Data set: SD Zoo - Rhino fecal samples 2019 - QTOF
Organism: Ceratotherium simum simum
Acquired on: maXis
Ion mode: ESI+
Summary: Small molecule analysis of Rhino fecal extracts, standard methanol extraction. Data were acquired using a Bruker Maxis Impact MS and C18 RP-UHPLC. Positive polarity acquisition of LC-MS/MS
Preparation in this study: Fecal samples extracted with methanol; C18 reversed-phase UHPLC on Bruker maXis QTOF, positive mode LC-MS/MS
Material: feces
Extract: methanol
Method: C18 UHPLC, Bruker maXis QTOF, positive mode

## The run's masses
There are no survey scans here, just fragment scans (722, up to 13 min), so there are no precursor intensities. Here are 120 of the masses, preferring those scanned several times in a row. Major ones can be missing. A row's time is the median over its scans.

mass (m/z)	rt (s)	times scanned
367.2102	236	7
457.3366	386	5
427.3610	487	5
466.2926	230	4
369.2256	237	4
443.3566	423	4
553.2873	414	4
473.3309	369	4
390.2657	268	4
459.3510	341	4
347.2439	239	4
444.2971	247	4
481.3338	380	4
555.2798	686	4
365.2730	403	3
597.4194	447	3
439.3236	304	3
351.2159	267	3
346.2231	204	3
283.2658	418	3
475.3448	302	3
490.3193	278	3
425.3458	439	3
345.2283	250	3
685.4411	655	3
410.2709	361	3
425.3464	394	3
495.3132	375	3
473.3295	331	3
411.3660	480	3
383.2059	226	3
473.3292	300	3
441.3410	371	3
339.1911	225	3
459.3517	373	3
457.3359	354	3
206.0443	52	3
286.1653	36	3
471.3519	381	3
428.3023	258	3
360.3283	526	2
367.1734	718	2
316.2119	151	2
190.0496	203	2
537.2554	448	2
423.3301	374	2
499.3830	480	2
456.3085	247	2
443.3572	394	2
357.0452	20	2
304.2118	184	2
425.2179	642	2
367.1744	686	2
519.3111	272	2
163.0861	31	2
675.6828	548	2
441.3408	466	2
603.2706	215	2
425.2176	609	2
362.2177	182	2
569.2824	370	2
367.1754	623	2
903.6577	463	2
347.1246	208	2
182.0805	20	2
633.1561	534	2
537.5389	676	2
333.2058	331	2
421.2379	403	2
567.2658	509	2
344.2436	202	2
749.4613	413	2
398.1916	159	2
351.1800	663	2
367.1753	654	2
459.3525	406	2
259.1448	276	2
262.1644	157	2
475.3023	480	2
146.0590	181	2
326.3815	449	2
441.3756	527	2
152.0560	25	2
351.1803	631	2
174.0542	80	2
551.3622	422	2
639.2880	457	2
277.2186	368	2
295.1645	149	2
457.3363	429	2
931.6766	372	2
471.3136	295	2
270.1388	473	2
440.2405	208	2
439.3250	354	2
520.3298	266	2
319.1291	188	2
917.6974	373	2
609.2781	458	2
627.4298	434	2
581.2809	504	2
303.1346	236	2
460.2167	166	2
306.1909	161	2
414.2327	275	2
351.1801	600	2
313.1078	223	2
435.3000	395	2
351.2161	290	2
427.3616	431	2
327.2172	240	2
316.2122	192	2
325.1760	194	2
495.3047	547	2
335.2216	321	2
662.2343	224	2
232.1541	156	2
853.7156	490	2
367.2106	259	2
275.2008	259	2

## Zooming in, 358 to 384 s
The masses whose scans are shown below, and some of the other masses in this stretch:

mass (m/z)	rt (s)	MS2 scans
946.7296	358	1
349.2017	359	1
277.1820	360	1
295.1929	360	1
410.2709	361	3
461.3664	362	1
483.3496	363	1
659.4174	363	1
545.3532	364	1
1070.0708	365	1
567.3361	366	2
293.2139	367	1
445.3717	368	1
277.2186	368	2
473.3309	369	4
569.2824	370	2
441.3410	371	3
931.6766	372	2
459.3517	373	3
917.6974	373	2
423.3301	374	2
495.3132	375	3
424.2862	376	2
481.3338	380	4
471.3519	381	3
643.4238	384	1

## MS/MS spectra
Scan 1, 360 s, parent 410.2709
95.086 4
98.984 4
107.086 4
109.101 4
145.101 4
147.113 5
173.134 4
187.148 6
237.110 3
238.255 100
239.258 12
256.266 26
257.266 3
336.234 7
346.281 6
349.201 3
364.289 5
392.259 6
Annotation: C19H41NO6P+; most likely C19H40NO6P as [M+H]+. No structure assigned. This scan alone may not settle the call.
Annotated peaks: m/z 107.086 C8H11+; m/z 187.148 C14H19+; m/z 238.255 C16H32N+; m/z 392.259 C19H39NO5P+

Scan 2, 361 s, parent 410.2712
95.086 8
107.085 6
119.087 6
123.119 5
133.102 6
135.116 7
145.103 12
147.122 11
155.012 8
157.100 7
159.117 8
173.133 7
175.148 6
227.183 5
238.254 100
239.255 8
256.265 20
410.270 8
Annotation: Tentative formulas, best first: C23H40NO3S+ 0.75. If right, neutral C23H39NO3S, [M+H]+. Under C23H40NO3S+: fragments: 256.265 C16H34NO+, 238.254 C16H32N+, 227.183 C14H27S+, 175.148 C13H19+, 173.133 C13H17+, 159.117 C12H15+, 157.100 C12H13+, 145.103 C8H17S+, 135.116 C10H15+, 133.102 C10H13+, 119.087 C6H15S+, 107.085 C8H11+, 95.086 C7H11+.

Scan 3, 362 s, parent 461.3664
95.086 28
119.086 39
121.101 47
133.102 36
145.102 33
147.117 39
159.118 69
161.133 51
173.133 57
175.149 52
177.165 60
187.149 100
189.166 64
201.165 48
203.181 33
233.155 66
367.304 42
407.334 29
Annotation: C29H49O4+; most likely C29H48O4 as [M+H]+. No structure assigned.
Annotated peaks: m/z 95.086 C7H11+; m/z 119.086 C9H11+; m/z 121.101 C9H13+; m/z 133.102 C10H13+; m/z 145.102 C11H13+; m/z 147.117 C11H15+; m/z 159.118 C12H15+; m/z 161.133 C12H17+; m/z 173.133 C13H17+; m/z 175.149 C13H19+; m/z 177.165 C13H21+; m/z 187.149 C14H19+; m/z 201.165 C15H21+; m/z 203.181 C15H23+; m/z 233.155 C15H21O2+; m/z 407.334 C29H43O+

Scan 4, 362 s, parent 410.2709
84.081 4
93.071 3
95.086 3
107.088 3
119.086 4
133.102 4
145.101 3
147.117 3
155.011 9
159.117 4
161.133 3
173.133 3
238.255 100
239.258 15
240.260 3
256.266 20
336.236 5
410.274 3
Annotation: C19H41NO6P+; most likely C19H40NO6P as [M+H]+. No structure assigned.

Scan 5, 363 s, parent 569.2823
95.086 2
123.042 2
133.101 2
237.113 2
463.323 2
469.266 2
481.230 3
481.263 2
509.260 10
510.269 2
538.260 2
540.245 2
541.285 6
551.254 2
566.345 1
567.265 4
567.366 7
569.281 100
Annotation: Losses from the precursor: CO to 541.285, C2H4O2 to 509.260. By mass alone: 133.101 C10H13+, 95.086 C7H11+.

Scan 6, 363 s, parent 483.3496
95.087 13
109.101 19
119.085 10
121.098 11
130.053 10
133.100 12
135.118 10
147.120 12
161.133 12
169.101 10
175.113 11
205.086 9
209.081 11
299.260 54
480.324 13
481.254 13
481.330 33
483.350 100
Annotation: Elutes with scan 3, and together they fit one molecule, C29H48O4, as [M+H]+ there and [M+Na]+ here. From this scan alone: By mass alone: 135.118 C10H15+, 95.087 C7H11+.

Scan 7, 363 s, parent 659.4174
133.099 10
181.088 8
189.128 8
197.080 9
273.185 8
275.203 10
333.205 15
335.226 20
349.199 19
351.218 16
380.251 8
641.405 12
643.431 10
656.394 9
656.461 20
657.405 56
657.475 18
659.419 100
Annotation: Losses from the precursor: H2O to 641.405.

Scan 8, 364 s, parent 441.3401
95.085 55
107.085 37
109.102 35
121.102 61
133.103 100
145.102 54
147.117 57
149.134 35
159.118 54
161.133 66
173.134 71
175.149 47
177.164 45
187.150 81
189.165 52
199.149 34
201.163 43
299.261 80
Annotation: Composition C29H45O3+; not identified further. This scan alone may not settle the call.
Annotated peaks: m/z 95.085 C7H11+; m/z 107.085 C8H11+; m/z 109.102 C8H13+; m/z 121.102 C9H13+; m/z 145.102 C11H13+; m/z 147.117 C11H15+; m/z 149.134 C11H17+; m/z 161.133 C12H17+; m/z 173.134 C13H17+; m/z 175.149 C13H19+; m/z 177.164 C13H21+; m/z 199.149 C15H19+; m/z 201.163 C15H21+
Ranked candidates for C29H44O3 [M+H]+: 0.11 Akebonic Acid, C=C1CCC2(C(=O)O)CCC3(C)C(=CCC4C5(C)CCC(O)C(C)(C)C5CCC43C)C2C1; 0.89 none of these

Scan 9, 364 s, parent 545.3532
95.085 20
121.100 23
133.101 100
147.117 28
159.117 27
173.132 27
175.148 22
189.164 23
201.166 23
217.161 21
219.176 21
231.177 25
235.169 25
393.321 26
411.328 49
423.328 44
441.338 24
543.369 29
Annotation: Unknown.

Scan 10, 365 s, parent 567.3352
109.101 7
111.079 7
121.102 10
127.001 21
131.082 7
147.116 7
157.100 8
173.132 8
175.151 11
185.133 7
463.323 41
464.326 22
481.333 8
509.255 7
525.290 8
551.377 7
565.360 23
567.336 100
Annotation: Losses from the precursor: C3H6 to 525.290, C3H2O3 to 481.333. By mass alone: 121.102 C9H13+.

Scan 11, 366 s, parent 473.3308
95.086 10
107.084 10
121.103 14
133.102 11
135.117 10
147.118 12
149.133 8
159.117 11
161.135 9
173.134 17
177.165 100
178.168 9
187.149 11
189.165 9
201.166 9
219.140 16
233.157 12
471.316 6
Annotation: C29H45O5+; most likely C29H44O5 as [M+H]+. No structure assigned. This scan alone may not settle the call.
Annotated peaks: m/z 95.086 C7H11+; m/z 107.084 C8H11+; m/z 133.102 C10H13+; m/z 135.117 C10H15+; m/z 147.118 C11H15+; m/z 149.133 C11H17+; m/z 159.117 C12H15+; m/z 177.165 C13H21+; m/z 187.149 C14H19+; m/z 189.165 C14H21+; m/z 219.140 C14H19O2+

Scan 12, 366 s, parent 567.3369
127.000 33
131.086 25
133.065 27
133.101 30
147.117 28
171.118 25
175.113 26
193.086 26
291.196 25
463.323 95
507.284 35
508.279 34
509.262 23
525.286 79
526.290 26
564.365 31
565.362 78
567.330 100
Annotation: Losses from the precursor: C3H6 to 525.286.

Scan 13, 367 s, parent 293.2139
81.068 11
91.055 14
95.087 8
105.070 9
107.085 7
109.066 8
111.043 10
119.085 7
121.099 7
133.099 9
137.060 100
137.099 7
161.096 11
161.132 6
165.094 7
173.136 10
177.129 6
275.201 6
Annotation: Best ion formula, uncertain: C18H29O3+. This scan alone may not settle the call.
Annotated peaks: m/z 81.068 C6H9+; m/z 91.055 C7H7+; m/z 95.087 C7H11+; m/z 105.070 C8H9+; m/z 107.085 C8H11+; m/z 111.043 C6H7O2+; m/z 119.085 C9H11+; m/z 121.099 C9H13+; m/z 133.099 C10H13+; m/z 137.060 C8H9O2+; m/z 161.096 C11H13O+; m/z 161.132 C12H17+; m/z 275.201 C18H27O2+

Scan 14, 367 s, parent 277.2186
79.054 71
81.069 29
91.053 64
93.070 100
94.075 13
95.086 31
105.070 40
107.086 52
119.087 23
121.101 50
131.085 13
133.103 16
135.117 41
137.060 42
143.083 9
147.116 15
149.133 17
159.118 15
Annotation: Composition C18H29O2+; not identified further. Likely class: Fatty Acyls.
Annotated peaks: m/z 79.054 C6H7+; m/z 81.069 C6H9+; m/z 91.053 C7H7+; m/z 93.070 C7H9+; m/z 95.086 C7H11+; m/z 105.070 C8H9+; m/z 107.086 C8H11+; m/z 119.087 C9H11+; m/z 121.101 C9H13+; m/z 131.085 C10H11+; m/z 135.117 C10H15+; m/z 137.060 C8H9O2+; m/z 147.116 C11H15+; m/z 149.133 C11H17+

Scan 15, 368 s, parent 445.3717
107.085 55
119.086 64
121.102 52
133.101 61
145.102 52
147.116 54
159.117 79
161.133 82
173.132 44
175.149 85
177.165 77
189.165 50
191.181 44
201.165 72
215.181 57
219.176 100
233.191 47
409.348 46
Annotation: C29H49O3+; most likely C29H48O3 as [M+H]+. No structure assigned.
Annotated peaks: m/z 107.085 C8H11+; m/z 119.086 C9H11+; m/z 121.102 C9H13+; m/z 133.101 C10H13+; m/z 145.102 C11H13+; m/z 147.116 C11H15+; m/z 159.117 C12H15+; m/z 161.133 C12H17+; m/z 173.132 C13H17+; m/z 175.149 C13H19+; m/z 177.165 C13H21+; m/z 189.165 C14H21+; m/z 191.181 C14H23+; m/z 201.165 C15H21+; m/z 215.181 C16H23+; m/z 219.176 C15H23O+; m/z 233.191 C16H25O+; m/z 409.348 C29H45O+

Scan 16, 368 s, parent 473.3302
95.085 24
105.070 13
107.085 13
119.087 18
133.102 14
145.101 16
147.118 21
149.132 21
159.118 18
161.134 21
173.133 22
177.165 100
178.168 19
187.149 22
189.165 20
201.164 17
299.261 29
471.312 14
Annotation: C29H45O5+; most likely C29H44O5 as [M+H]+. No structure assigned. This scan alone may not settle the call.
Annotated peaks: m/z 95.085 C7H11+; m/z 105.070 C8H9+; m/z 107.085 C8H11+; m/z 133.102 C10H13+; m/z 145.101 C11H13+; m/z 147.118 C11H15+; m/z 149.132 C11H17+; m/z 159.118 C12H15+; m/z 161.134 C12H17+; m/z 173.133 C13H17+; m/z 177.165 C13H21+; m/z 187.149 C14H19+; m/z 189.165 C14H21+; m/z 201.164 C15H21+

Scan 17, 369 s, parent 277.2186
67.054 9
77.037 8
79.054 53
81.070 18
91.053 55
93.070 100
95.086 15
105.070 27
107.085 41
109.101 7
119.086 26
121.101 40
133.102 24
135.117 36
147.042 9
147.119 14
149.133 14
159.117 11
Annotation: Best ion formula, uncertain: C18H29O2+. This scan alone may not settle the call.
Annotated peaks: m/z 67.054 C5H7+; m/z 77.037 C6H5+; m/z 79.054 C6H7+; m/z 81.070 C6H9+; m/z 91.053 C7H7+; m/z 93.070 C7H9+; m/z 95.086 C7H11+; m/z 105.070 C8H9+; m/z 107.085 C8H11+; m/z 109.101 C8H13+; m/z 119.086 C9H11+; m/z 121.101 C9H13+; m/z 133.102 C10H13+; m/z 135.117 C10H15+; m/z 149.133 C11H17+; m/z 159.117 C12H15+

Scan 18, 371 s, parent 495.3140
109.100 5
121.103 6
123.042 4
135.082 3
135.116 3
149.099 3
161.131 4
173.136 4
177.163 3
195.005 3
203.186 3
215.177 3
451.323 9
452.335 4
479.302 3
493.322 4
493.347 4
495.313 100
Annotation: Losses from the precursor: CO2 to 451.323.

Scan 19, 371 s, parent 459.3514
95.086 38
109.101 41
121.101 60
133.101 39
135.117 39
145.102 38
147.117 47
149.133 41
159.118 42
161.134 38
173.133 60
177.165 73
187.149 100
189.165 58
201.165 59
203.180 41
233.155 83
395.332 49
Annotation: Composition C29H47O4+; not identified further. Likely class: Prenol lipids.
Annotated peaks: m/z 95.086 C7H11+; m/z 109.101 C8H13+; m/z 121.101 C9H13+; m/z 133.101 C10H13+; m/z 135.117 C10H15+; m/z 145.102 C11H13+; m/z 147.117 C11H15+; m/z 149.133 C11H17+; m/z 159.118 C12H15+; m/z 161.134 C12H17+; m/z 173.133 C13H17+; m/z 177.165 C13H21+; m/z 187.149 C14H19+; m/z 189.165 C14H21+; m/z 201.165 C15H21+; m/z 203.180 C15H23+; m/z 233.155 C15H21O2+; m/z 395.332 C28H43O+

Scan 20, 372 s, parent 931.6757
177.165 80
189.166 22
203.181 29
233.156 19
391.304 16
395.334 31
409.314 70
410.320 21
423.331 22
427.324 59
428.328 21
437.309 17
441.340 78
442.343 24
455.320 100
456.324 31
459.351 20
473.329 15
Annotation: No annotation.

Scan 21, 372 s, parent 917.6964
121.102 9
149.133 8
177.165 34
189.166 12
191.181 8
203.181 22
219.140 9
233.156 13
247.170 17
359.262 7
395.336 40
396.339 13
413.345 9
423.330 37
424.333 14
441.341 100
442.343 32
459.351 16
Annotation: Composition C58H93O8+; not identified further.

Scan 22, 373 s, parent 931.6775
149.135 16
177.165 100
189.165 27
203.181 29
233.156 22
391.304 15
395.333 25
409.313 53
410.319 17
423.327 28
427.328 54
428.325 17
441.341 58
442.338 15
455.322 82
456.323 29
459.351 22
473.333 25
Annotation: Unknown.

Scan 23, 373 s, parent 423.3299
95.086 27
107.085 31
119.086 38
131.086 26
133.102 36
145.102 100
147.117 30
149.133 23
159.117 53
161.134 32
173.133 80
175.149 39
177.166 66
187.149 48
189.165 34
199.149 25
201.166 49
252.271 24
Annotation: Composition C29H43O2+; not identified further.
Annotated peaks: m/z 95.086 C7H11+; m/z 107.085 C8H11+; m/z 119.086 C9H11+; m/z 131.086 C10H11+; m/z 133.102 C10H13+; m/z 145.102 C11H13+; m/z 147.117 C11H15+; m/z 149.133 C11H17+; m/z 159.117 C12H15+; m/z 173.133 C13H17+; m/z 175.149 C13H19+; m/z 187.149 C14H19+; m/z 189.165 C14H21+; m/z 199.149 C15H19+

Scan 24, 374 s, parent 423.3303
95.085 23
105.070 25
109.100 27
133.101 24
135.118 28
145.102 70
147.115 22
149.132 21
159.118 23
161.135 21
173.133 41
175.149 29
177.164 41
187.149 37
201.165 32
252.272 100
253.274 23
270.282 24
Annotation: Composition C29H43O2+; not identified further.
Annotated peaks: m/z 95.085 C7H11+; m/z 105.070 C8H9+; m/z 109.100 C8H13+; m/z 133.101 C10H13+; m/z 135.118 C10H15+; m/z 145.102 C11H13+; m/z 147.115 C11H15+; m/z 149.132 C11H17+; m/z 173.133 C13H17+; m/z 175.149 C13H19+; m/z 177.164 C13H21+; m/z 187.149 C14H19+; m/z 201.165 C15H21+

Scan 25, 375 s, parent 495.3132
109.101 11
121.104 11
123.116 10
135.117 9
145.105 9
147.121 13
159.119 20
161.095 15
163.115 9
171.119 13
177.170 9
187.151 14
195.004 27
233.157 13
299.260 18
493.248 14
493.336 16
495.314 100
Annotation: By mass alone: 135.117 C10H15+, 109.101 C8H13+.

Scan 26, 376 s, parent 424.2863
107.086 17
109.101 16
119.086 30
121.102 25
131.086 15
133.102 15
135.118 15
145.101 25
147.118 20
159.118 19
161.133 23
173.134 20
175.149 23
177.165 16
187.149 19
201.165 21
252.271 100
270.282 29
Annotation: Best ion formula, uncertain: C24H42NO3S+.
Annotated peaks: m/z 107.086 C8H11+; m/z 109.101 C8H13+; m/z 119.086 C9H11+; m/z 121.102 C9H13+; m/z 131.086 C10H11+; m/z 133.102 C10H13+; m/z 135.118 C10H15+; m/z 145.101 C11H13+; m/z 147.118 C11H15+; m/z 159.118 C9H19S+; m/z 161.133 C12H17+; m/z 173.134 C10H21S+; m/z 177.165 C13H21+

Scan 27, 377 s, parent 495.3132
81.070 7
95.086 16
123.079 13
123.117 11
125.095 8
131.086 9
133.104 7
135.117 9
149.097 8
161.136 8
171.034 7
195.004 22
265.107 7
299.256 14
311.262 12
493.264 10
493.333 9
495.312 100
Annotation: Best ion formula, uncertain: C29H44NaO5+. This ion alone may not settle the call.
Annotated peaks: m/z 81.070 C6H9+; m/z 95.086 C7H11+; m/z 123.117 C9H15+; m/z 131.086 C10H11+; m/z 135.117 C10H15+; m/z 149.097 C10H13O+; m/z 265.107 C14H17O5+; m/z 299.256 C18H35O3+; m/z 495.312 C29H44NaO5+ precursor

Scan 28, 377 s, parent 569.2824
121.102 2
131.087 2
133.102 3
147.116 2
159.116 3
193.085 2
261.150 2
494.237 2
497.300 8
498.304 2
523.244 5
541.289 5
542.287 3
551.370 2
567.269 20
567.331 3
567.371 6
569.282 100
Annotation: Losses from the precursor: CO to 541.289, C2H6O to 523.244. By mass alone: 121.102 C9H13+.

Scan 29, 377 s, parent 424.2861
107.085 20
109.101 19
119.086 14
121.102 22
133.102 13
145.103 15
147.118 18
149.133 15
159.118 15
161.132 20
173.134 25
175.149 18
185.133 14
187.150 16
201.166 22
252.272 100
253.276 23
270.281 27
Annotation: Best ion formula, uncertain: C20H43NO6P+. This scan alone may not settle the call.
Annotated peaks: m/z 107.085 C8H11+; m/z 109.101 C8H13+; m/z 119.086 C9H11+; m/z 121.102 C9H13+; m/z 133.102 C10H13+; m/z 147.118 C11H15+; m/z 149.133 C11H17+; m/z 159.118 C12H15+; m/z 161.132 C12H17+; m/z 175.149 C13H19+; m/z 185.133 C14H17+; m/z 270.281 C17H36NO+

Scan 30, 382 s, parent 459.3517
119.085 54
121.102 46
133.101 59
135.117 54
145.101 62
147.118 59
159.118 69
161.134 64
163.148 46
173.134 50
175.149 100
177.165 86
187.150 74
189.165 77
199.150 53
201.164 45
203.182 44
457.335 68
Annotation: By mass alone: 163.148 C12H19+, 135.117 C10H15+, 121.102 C9H13+. Tentative formulas, best first: C26H51O4S+ 0.15.

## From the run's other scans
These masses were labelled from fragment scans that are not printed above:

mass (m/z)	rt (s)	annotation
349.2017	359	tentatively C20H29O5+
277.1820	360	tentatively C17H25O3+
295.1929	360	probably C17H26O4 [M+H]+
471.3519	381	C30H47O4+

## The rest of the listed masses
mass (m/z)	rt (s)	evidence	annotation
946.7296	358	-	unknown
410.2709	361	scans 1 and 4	probably C19H40NO6P [M+H]+
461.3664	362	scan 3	probably C29H48O4 [M+H]+
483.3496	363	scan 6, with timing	probably [M+Na]+ of the molecule that gives 461.3664 (C29H48O4)
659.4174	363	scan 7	unknown
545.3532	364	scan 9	unknown
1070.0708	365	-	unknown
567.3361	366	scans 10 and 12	unknown
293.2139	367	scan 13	tentatively C18H29O3+
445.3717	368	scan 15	probably C29H48O3 [M+H]+
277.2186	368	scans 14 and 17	C18H29O2+
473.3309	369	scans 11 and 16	probably C29H44O5 [M+H]+
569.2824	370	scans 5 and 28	unknown
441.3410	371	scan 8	probably C29H45O3+
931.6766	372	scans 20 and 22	unknown
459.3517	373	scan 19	C29H47O4+
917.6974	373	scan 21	probably C58H93O8+
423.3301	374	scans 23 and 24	C29H43O2+
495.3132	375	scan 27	tentatively C29H44NaO5+
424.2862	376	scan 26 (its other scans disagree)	tentatively C24H42NO3S+
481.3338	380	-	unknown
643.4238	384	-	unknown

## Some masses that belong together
- At 362 s, 2 masses probably come from one molecule, C29H48O4: 461.3664 [M+H]+ and 483.3496 [M+Na]+.